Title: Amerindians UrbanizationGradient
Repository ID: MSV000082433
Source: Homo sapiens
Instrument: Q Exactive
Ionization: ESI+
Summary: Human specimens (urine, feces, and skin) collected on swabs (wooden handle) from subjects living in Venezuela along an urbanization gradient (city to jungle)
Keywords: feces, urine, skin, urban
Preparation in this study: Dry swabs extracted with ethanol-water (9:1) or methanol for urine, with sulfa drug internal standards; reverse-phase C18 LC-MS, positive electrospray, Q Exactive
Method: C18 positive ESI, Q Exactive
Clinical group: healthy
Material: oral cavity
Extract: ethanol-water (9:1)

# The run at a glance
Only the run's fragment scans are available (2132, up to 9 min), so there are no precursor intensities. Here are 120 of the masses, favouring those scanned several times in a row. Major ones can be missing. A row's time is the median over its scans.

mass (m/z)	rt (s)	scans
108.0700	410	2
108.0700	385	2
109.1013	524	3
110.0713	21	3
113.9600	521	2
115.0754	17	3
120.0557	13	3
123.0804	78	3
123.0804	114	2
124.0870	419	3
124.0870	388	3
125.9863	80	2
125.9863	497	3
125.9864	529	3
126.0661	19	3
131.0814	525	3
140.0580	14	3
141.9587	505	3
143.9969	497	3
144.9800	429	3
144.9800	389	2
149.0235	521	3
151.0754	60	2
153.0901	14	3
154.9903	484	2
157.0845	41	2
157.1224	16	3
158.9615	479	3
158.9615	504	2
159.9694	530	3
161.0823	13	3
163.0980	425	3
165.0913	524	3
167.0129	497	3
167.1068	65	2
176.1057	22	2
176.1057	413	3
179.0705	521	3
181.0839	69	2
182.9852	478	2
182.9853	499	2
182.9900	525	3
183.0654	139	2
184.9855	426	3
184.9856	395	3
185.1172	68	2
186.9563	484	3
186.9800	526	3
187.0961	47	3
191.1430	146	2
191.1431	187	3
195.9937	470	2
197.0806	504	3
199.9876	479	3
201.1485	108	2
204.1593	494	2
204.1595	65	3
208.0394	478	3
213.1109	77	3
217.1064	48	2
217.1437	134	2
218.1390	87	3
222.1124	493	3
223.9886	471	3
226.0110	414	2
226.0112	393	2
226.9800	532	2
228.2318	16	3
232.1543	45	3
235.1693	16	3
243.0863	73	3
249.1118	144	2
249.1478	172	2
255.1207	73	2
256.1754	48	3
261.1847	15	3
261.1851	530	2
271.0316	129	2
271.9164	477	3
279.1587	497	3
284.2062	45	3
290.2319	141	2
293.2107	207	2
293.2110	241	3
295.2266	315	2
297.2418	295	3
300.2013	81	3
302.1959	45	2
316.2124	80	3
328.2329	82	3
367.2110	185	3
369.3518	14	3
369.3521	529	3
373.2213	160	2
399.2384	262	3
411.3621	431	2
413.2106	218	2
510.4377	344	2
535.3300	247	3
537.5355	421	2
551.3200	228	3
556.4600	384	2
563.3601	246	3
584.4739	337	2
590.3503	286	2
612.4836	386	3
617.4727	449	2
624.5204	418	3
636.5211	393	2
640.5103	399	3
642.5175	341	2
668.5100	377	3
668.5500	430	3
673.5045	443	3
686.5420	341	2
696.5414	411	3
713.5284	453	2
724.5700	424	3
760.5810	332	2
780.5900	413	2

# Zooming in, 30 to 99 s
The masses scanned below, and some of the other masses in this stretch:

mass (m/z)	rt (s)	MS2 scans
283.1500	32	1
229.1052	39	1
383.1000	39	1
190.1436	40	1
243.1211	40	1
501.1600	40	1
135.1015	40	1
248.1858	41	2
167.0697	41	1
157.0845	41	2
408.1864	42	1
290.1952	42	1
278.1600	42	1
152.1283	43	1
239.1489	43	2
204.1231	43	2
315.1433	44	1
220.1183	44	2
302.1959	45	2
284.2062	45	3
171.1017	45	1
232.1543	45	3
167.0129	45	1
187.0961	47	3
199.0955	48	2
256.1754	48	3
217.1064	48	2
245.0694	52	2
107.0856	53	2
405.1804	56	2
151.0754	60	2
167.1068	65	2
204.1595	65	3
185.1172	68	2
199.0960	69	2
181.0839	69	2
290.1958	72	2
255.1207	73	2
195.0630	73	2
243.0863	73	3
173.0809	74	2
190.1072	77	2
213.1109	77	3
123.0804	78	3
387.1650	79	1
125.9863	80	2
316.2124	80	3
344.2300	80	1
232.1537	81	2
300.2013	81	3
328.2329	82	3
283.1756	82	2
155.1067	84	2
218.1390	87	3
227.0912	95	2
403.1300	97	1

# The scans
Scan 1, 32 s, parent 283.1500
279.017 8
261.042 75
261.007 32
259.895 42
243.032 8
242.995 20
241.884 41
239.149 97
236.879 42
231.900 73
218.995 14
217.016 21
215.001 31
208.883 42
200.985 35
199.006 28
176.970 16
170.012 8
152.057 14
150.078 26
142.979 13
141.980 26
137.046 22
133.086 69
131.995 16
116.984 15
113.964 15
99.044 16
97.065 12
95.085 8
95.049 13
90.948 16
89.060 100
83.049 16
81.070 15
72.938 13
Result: Fragments with one fitting formula: 95.085 C7H11+, 89.060 C4H9O2+, 83.049 C5H7O+, 81.070 C6H9+.

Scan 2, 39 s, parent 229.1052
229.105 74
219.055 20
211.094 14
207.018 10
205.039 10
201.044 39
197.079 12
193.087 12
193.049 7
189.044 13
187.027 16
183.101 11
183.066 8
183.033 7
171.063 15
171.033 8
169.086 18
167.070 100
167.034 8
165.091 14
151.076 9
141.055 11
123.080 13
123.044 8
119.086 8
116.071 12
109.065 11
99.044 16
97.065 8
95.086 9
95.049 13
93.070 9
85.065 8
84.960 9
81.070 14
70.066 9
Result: Tentative composition C9H18NaO5+. This spectrum alone may not be enough to confirm it.

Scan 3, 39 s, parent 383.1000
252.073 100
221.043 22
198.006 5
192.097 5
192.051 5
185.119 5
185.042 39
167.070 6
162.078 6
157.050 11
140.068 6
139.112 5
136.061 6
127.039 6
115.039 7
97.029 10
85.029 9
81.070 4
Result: Fragments with one fitting formula: 139.112 C9H15O+, 127.039 C6H7O3+, 115.039 C5H7O3+, 97.029 C5H5O2+, 85.029 C4H5O2+.

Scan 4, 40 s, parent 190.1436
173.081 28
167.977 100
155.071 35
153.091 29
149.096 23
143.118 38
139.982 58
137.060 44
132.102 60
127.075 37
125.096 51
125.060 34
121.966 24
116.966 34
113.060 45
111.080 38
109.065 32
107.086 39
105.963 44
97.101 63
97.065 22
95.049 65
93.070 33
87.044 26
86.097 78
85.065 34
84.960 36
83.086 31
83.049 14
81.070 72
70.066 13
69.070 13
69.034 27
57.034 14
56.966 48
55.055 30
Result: Tentative composition C9H20NO3+. Estimated probability 0.76.
Candidates for C9H19NO3 [M+H]+, with the chance of each:
  CC(C)CC(NC(C)CO)C(=O)O, p=0.11
  not listed, p=0.89
Assigned peaks:
  132.102: C6H14NO2+ (C3H6O lost)
  127.075: C7H11O2+
  113.060: C6H9O2+
  111.080: C7H11O+
  109.065: C7H9O+
  107.086: C8H11+
  97.101: C7H13+ (C2H7NO3 lost)
  97.065: C6H9O+
  95.049: C6H7O+
  93.070: C7H9+
  87.044: C4H7O2+ (C5H13NO lost)
  86.097: C5H12N+ (C4H8O3 lost)
  85.065: C5H9O+ (C4H11NO2 lost)
  83.086: C6H11+ (C3H9NO3 lost)
  83.049: C5H7O+
  81.070: C6H9+
  70.066: C4H8N+ (C5H12O3 lost)
  69.070: C5H9+ (C4H11NO3 lost)
  69.034: C4H5O+
  57.034: C3H5O+ (C6H15NO2 lost)
  55.055: C4H7+ (C5H13NO3 lost)

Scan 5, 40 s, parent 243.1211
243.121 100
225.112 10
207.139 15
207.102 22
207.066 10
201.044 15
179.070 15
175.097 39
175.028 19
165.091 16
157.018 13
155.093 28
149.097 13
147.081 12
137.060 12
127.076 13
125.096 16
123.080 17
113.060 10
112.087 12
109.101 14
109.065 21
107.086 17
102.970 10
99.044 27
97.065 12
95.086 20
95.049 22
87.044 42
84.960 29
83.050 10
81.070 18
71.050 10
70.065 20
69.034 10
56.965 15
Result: Precursor loses H2O to 225.112. Fragments with one fitting formula: 155.093 C6H11N4O+, 127.076 C7H11O2+, 109.101 C8H13+, 109.065 C7H9O+, 107.086 C8H11+, 95.086 C7H11+, 87.044 C4H7O2+, 81.070 C6H9+, 71.050 C4H7O+, 70.065 C4H8N+.

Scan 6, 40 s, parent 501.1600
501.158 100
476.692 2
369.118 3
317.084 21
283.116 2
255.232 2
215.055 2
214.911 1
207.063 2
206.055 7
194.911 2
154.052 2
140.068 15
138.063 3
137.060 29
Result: Tentatively Kelampayoside A, COc1cc(OC2OC(COC3OCC(O)(CO)C3O)C(O)C(O)C2O)cc(OC)c1OC or a related isomer (C20H30O13, [M+Na]+). Estimated probability 0.64.
Candidates for C20H30O13 [M+Na]+, with the chance of each:
  Kelampayoside A, COc1cc(OC2OC(COC3OCC(O)(CO)C3O)C(O)C(O)C2O)cc(OC)c1OC, p=0.14
  COc1cc(OC2OC(COC3OCC(O)C(O)C3O)C(O)C(O)C2O)cc(OC)c1OC, p=0.04
  not listed, p=0.82
Assigned peaks:
  501.158: precursor
  317.084: C11H18NaO9+ (C9H12O4 lost)
  215.055: C9H11O6+
  207.063: C9H12NaO4+
  206.055: C9H11NaO4+•
  137.060: C8H9O2+

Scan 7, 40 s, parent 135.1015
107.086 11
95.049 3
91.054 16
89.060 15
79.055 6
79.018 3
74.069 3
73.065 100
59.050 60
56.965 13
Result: Likely formula C6H14O3 ([M+H]+, ion C6H15O3+). A better scan would help confirm this. Estimated probability 0.92.
Candidates for C6H14O3 [M+H]+, with the chance of each:
  2-(2-Ethoxyethoxy)ethanol, CCOCCOCCO, p=0.41
  not listed, p=0.59
Assigned peaks:
  89.060: C4H9O2+ (C2H6O lost)
  73.065: C4H9O+ (C2H6O2 lost)
  59.050: C3H7O+ (C3H8O2 lost)

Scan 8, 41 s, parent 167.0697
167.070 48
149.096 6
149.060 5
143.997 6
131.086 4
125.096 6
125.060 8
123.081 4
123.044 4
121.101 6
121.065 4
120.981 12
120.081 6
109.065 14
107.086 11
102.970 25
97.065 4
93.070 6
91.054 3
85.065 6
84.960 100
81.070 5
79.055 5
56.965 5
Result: Likely formula C9H10O3 ([M+H]+, ion C9H11O3+). Much of the strong signal is not assigned to this ion.

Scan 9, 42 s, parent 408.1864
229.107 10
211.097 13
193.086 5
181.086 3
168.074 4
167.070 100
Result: Tentatively COc1cc(CC(O)CO)cc(OC)c1OC1OC(CO)C(O)C(O)C1O or a related isomer (C17H26O10, [M+NH4]+). Estimated probability 0.53.
Assigned peaks:
  229.107: C11H17O5+ (C6H13NO5 lost)
  211.097: C11H15O4+ (C6H15NO6 lost)
  193.086: C11H13O3+
  167.070: C9H11O3+

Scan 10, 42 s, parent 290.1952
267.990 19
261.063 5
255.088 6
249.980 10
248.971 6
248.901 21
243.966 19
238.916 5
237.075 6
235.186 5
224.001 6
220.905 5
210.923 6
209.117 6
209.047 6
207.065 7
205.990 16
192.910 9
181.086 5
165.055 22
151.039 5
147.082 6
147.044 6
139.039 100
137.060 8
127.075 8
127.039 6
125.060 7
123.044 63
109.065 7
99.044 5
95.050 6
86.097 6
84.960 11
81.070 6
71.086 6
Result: Tentative composition C14H28NO5+. A better scan would help confirm this. Estimated probability 0.74.
Assigned peaks:
  209.117: C12H17O3+
  151.039: C8H7O3+
  147.044: C9H7O2+
  139.039: C7H7O3+
  137.060: C8H9O2+
  127.075: C7H11O2+ (C7H17NO3 lost)
  127.039: C6H7O3+
  125.060: C7H9O2+
  123.044: C7H7O2+
  109.065: C7H9O+
  99.044: C5H7O2+ (C9H21NO3 lost)
  95.050: C6H7O+
  86.097: C5H12N+
  81.070: C6H9+
  71.086: C5H11+

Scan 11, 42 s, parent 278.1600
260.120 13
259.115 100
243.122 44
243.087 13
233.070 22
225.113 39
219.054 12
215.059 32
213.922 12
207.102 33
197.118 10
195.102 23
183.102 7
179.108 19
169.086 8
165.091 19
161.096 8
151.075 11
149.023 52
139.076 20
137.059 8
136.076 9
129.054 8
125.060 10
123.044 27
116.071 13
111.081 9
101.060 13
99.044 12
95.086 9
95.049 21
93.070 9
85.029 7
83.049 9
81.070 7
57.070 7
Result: Likely formula C12H20O6 ([M+NH4]+, ion C12H24NO6+). A better scan would help confirm this. Estimated probability 0.90.
Assigned peaks:
  243.122: C12H19O5+ (H2O + NH3 lost)
  225.113: C12H17O4+ (2 H2O + NH3 lost)
  207.102: C12H15O3+
  197.118: C11H17O3+
  195.102: C11H15O3+
  183.102: C10H15O3+
  179.108: C11H15O2+
  169.086: C9H13O3+
  165.091: C10H13O2+
  161.096: C11H13O+
  151.075: C9H11O2+
  149.023: C8H5O3+
  139.076: C8H11O2+
  137.059: C8H9O2+
  129.054: C6H9O3+ (C6H15NO3 lost)
  125.060: C7H9O2+
  123.044: C7H7O2+
  111.081: C7H11O+ (C5H13NO5 lost)
  101.060: C5H9O2+ (C7H15NO4 lost)
  99.044: C5H7O2+ (C7H17NO4 lost)
  95.086: C7H11+ (C5H13NO6 lost)
  95.049: C6H7O+
  93.070: C7H9+
  85.029: C4H5O2+ (C8H19NO4 lost)
  83.049: C5H7O+ (C7H17NO5 lost)
  81.070: C6H9+ (C6H15NO6 lost)
  57.070: C4H9+

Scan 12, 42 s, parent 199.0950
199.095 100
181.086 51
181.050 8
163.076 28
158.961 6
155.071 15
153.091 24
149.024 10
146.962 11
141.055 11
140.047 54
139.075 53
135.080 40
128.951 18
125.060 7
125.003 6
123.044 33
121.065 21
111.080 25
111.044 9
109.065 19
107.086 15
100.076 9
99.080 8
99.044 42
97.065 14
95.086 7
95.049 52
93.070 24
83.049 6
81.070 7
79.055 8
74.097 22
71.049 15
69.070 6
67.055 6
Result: Fragments with one fitting formula: 155.071 C8H11O3+, 141.055 C7H9O3+, 107.086 C8H11+, 95.086 C7H11+, 93.070 C7H9+, 83.049 C5H7O+, 81.070 C6H9+, 79.055 C6H7+, 71.049 C4H7O+, 69.070 C5H9+, 67.055 C5H7+.

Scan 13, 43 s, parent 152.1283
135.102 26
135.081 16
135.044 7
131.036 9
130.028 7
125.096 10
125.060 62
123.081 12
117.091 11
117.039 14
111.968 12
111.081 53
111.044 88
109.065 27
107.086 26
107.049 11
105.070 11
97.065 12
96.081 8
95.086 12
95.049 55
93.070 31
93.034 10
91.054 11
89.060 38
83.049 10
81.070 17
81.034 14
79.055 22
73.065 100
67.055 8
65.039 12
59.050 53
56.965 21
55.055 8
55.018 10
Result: Appears at about the same time as scan 7, and the two masses fit one molecule, C6H14O3, as [M+H]+ there and [M+NH4]+ here. Tentatively 2-(2-Ethoxyethoxy)ethanol, CCOCCOCCO (C6H14O3, [M+NH4]+). Much of the strong signal is not assigned to this ion.

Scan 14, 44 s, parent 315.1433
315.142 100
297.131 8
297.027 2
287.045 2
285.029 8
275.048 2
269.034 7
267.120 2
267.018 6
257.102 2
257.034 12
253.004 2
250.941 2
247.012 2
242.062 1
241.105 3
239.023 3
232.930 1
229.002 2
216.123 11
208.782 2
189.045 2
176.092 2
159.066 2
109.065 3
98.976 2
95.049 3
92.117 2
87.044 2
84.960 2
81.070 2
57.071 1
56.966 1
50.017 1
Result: Fragments with one fitting formula: 109.065 C7H9O+, 87.044 C4H7O2+, 81.070 C6H9+, 57.071 C4H9+.

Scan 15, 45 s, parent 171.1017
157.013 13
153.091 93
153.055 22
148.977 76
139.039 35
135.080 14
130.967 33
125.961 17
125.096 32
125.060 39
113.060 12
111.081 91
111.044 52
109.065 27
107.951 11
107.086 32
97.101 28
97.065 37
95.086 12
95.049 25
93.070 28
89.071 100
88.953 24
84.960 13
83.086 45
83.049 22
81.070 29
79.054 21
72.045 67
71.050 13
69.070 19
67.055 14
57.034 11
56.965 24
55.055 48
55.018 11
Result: Likely formula C9H14O3 ([M+H]+, ion C9H15O3+). Estimated probability 0.97.
Assigned peaks:
  153.091: C9H13O2+ (H2O lost)
  125.060: C7H9O2+ (C2H6O lost)
  113.060: C6H9O2+ (C3H6O lost)
  111.081: C7H11O+ (C2H4O2 lost)
  111.044: C6H7O2+ (C3H8O lost)
  109.065: C7H9O+ (C2H6O2 lost)
  107.086: C8H11+ (CH2O2 + H2O lost)
  97.101: C7H13+ (C2H2O3 lost)
  97.065: C6H9O+ (C3H6O2 lost)
  95.086: C7H11+ (C2H4O3 lost)
  95.049: C6H7O+ (C3H8O2 lost)
  93.070: C7H9+ (C2H6O3 lost)
  83.086: C6H11+ (C3H4O3 lost)
  83.049: C5H7O+ (C4H8O2 lost)
  81.070: C6H9+ (C3H6O3 lost)
  79.054: C6H7+ (C3H8O3 lost)
  71.050: C4H7O+ (C5H8O2 lost)
  69.070: C5H9+ (C4H6O3 lost)
  67.055: C5H7+ (C4H8O3 lost)
  57.034: C3H5O+ (C6H10O2 lost)
  55.055: C4H7+ (C5H8O3 lost)
  55.018: C3H3O+ (C6H12O2 lost)

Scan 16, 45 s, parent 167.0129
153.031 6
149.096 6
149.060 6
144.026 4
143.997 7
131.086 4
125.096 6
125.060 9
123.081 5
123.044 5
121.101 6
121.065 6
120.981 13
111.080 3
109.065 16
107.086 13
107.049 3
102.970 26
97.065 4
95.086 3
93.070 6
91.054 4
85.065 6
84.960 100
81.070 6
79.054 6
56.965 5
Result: Probably not a sample metabolite as such: calcium adduct ion, CaC5H7N2O2+. A better scan would help confirm this. Estimated probability 0.87.

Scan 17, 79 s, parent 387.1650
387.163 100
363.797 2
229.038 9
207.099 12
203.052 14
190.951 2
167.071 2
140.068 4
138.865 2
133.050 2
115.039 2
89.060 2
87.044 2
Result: Likely formula C16H28O9 ([M+Na]+, ion C16H28NaO9+). Estimated probability 0.80.
Assigned peaks:
  387.163: precursor
  207.099: C10H16NaO3+ (C6H12O6 lost)
  203.052: C6H12NaO6+ (C10H16O3 lost)
  167.071: C9H11O3+
  133.050: C5H9O4+
  115.039: C5H7O3+
  89.060: C4H9O2+
  87.044: C4H7O2+

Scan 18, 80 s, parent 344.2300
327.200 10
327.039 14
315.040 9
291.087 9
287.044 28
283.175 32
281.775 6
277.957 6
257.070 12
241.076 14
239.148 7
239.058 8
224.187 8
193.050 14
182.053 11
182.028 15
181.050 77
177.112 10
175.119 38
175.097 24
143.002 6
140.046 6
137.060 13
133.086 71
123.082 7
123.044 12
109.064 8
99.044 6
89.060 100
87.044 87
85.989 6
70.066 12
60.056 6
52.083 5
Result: Tentatively heptaethylene glycol, OCCOCCOCCOCCOCCOCCOCCO (C14H30O8, [M+NH4]+). A better scan would help confirm this. Estimated probability 0.60.
Candidates for C14H30O8 [M+NH4]+, with the chance of each:
  heptaethylene glycol, OCCOCCOCCOCCOCCOCCOCCO, p=0.60
  not listed, p=0.40
Assigned peaks:
  327.200: C14H31O8+ (NH3 lost)
  283.175: C12H27O7+ (C2H7NO lost)
  239.148: C10H23O6+ (C4H11NO2 lost)
  177.112: C8H17O4+
  175.097: C8H15O4+
  137.060: C8H9O2+
  123.044: C7H7O2+
  109.064: C7H9O+
  99.044: C5H7O2+
  89.060: C4H9O2+
  87.044: C4H7O2+

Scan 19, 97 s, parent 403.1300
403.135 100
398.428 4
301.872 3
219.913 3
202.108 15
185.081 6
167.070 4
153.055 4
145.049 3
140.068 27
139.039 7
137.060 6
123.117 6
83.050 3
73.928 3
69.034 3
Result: Ranked ion formulas (unconfirmed): C18H24N2NaO5S+ 0.11. Fragments with one fitting formula: 153.055 C8H9O3+, 123.117 C9H15+, 83.050 C5H7O+, 69.034 C4H5O+.

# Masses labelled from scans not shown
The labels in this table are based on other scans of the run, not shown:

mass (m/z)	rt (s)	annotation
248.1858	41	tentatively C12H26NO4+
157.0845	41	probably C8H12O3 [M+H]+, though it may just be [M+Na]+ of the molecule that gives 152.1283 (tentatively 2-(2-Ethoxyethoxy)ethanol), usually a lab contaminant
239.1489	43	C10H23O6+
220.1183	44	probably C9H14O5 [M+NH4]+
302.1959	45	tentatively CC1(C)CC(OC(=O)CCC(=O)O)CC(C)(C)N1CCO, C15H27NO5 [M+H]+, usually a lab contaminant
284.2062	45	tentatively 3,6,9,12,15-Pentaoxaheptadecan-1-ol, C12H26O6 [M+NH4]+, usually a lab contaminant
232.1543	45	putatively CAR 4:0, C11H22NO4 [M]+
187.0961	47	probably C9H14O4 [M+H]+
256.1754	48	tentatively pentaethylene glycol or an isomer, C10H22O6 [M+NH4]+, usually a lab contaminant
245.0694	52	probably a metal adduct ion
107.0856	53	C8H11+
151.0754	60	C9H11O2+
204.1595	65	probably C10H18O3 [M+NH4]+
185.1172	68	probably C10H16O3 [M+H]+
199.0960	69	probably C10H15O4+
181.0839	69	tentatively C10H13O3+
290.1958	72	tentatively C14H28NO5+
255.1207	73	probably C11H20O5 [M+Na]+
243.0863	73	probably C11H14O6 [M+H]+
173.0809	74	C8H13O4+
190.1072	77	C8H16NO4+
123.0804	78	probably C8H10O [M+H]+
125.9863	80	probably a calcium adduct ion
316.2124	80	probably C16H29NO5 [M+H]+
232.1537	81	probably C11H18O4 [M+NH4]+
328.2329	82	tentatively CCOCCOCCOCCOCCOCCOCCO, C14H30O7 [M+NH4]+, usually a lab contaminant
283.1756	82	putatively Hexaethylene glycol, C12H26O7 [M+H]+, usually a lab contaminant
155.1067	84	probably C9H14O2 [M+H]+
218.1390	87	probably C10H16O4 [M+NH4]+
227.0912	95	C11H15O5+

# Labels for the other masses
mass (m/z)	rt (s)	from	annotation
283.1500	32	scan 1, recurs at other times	no label (perhaps background, or a peak's tail)
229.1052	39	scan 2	tentatively C9H18NaO5+
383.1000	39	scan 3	no label
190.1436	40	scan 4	tentatively C9H20NO3+
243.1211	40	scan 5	no label
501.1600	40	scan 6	tentatively Kelampayoside A or an isomer, C20H30O13 [M+Na]+
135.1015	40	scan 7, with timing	probably [M+H]+ of the molecule that gives 152.1283 (tentatively 2-(2-Ethoxyethoxy)ethanol), usually a lab contaminant
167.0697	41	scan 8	probably C9H10O3 [M+H]+ (the spectrum may be mixed)
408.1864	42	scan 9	tentatively COc1cc(CC(O)CO)cc(OC)c1OC1OC(CO)C(O)C(O)C1O or an isomer, C17H26O10 [M+NH4]+
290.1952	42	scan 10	tentatively C14H28NO5+
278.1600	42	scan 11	probably C12H20O6 [M+NH4]+
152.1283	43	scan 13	tentatively 2-(2-Ethoxyethoxy)ethanol, C6H14O3 [M+NH4]+ (the spectrum may be mixed), usually a lab contaminant
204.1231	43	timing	probably [M+NH4]+ of the molecule that gives 187.0961 (C9H14O4)
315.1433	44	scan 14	no label
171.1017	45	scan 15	probably C9H14O3 [M+H]+
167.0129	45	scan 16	probably a calcium adduct ion
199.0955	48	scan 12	no label
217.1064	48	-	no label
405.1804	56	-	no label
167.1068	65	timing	probably [M+H-H2O]+ of the molecule that gives 185.1172 (C10H16O3)
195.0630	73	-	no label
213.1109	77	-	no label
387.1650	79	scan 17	probably C16H28O9 [M+Na]+
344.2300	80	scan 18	tentatively heptaethylene glycol, C14H30O8 [M+NH4]+, usually a lab contaminant
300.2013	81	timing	probably [M+NH4]+ of the molecule that gives 283.1756 (putatively Hexaethylene glycol), usually a lab contaminant
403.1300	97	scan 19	no label

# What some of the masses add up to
- At 43 s, 2 masses probably come from one molecule, tentatively 2-(2-Ethoxyethoxy)ethanol (C6H14O3), usually a lab contaminant: 152.1283 [M+NH4]+ and 135.1015 [M+H]+.
- At 47 s, 2 masses probably come from one molecule, C9H14O4: 187.0961 [M+H]+ and 204.1231 [M+NH4]+.
- At 68 s, 2 masses probably come from one molecule, C10H16O3: 185.1172 [M+H]+ and 167.1068 [M+H-H2O]+.
- At 82 s, 2 masses probably come from one molecule, putatively Hexaethylene glycol (C12H26O7), usually a lab contaminant: 283.1756 [M+H]+ and 300.2013 [M+NH4]+.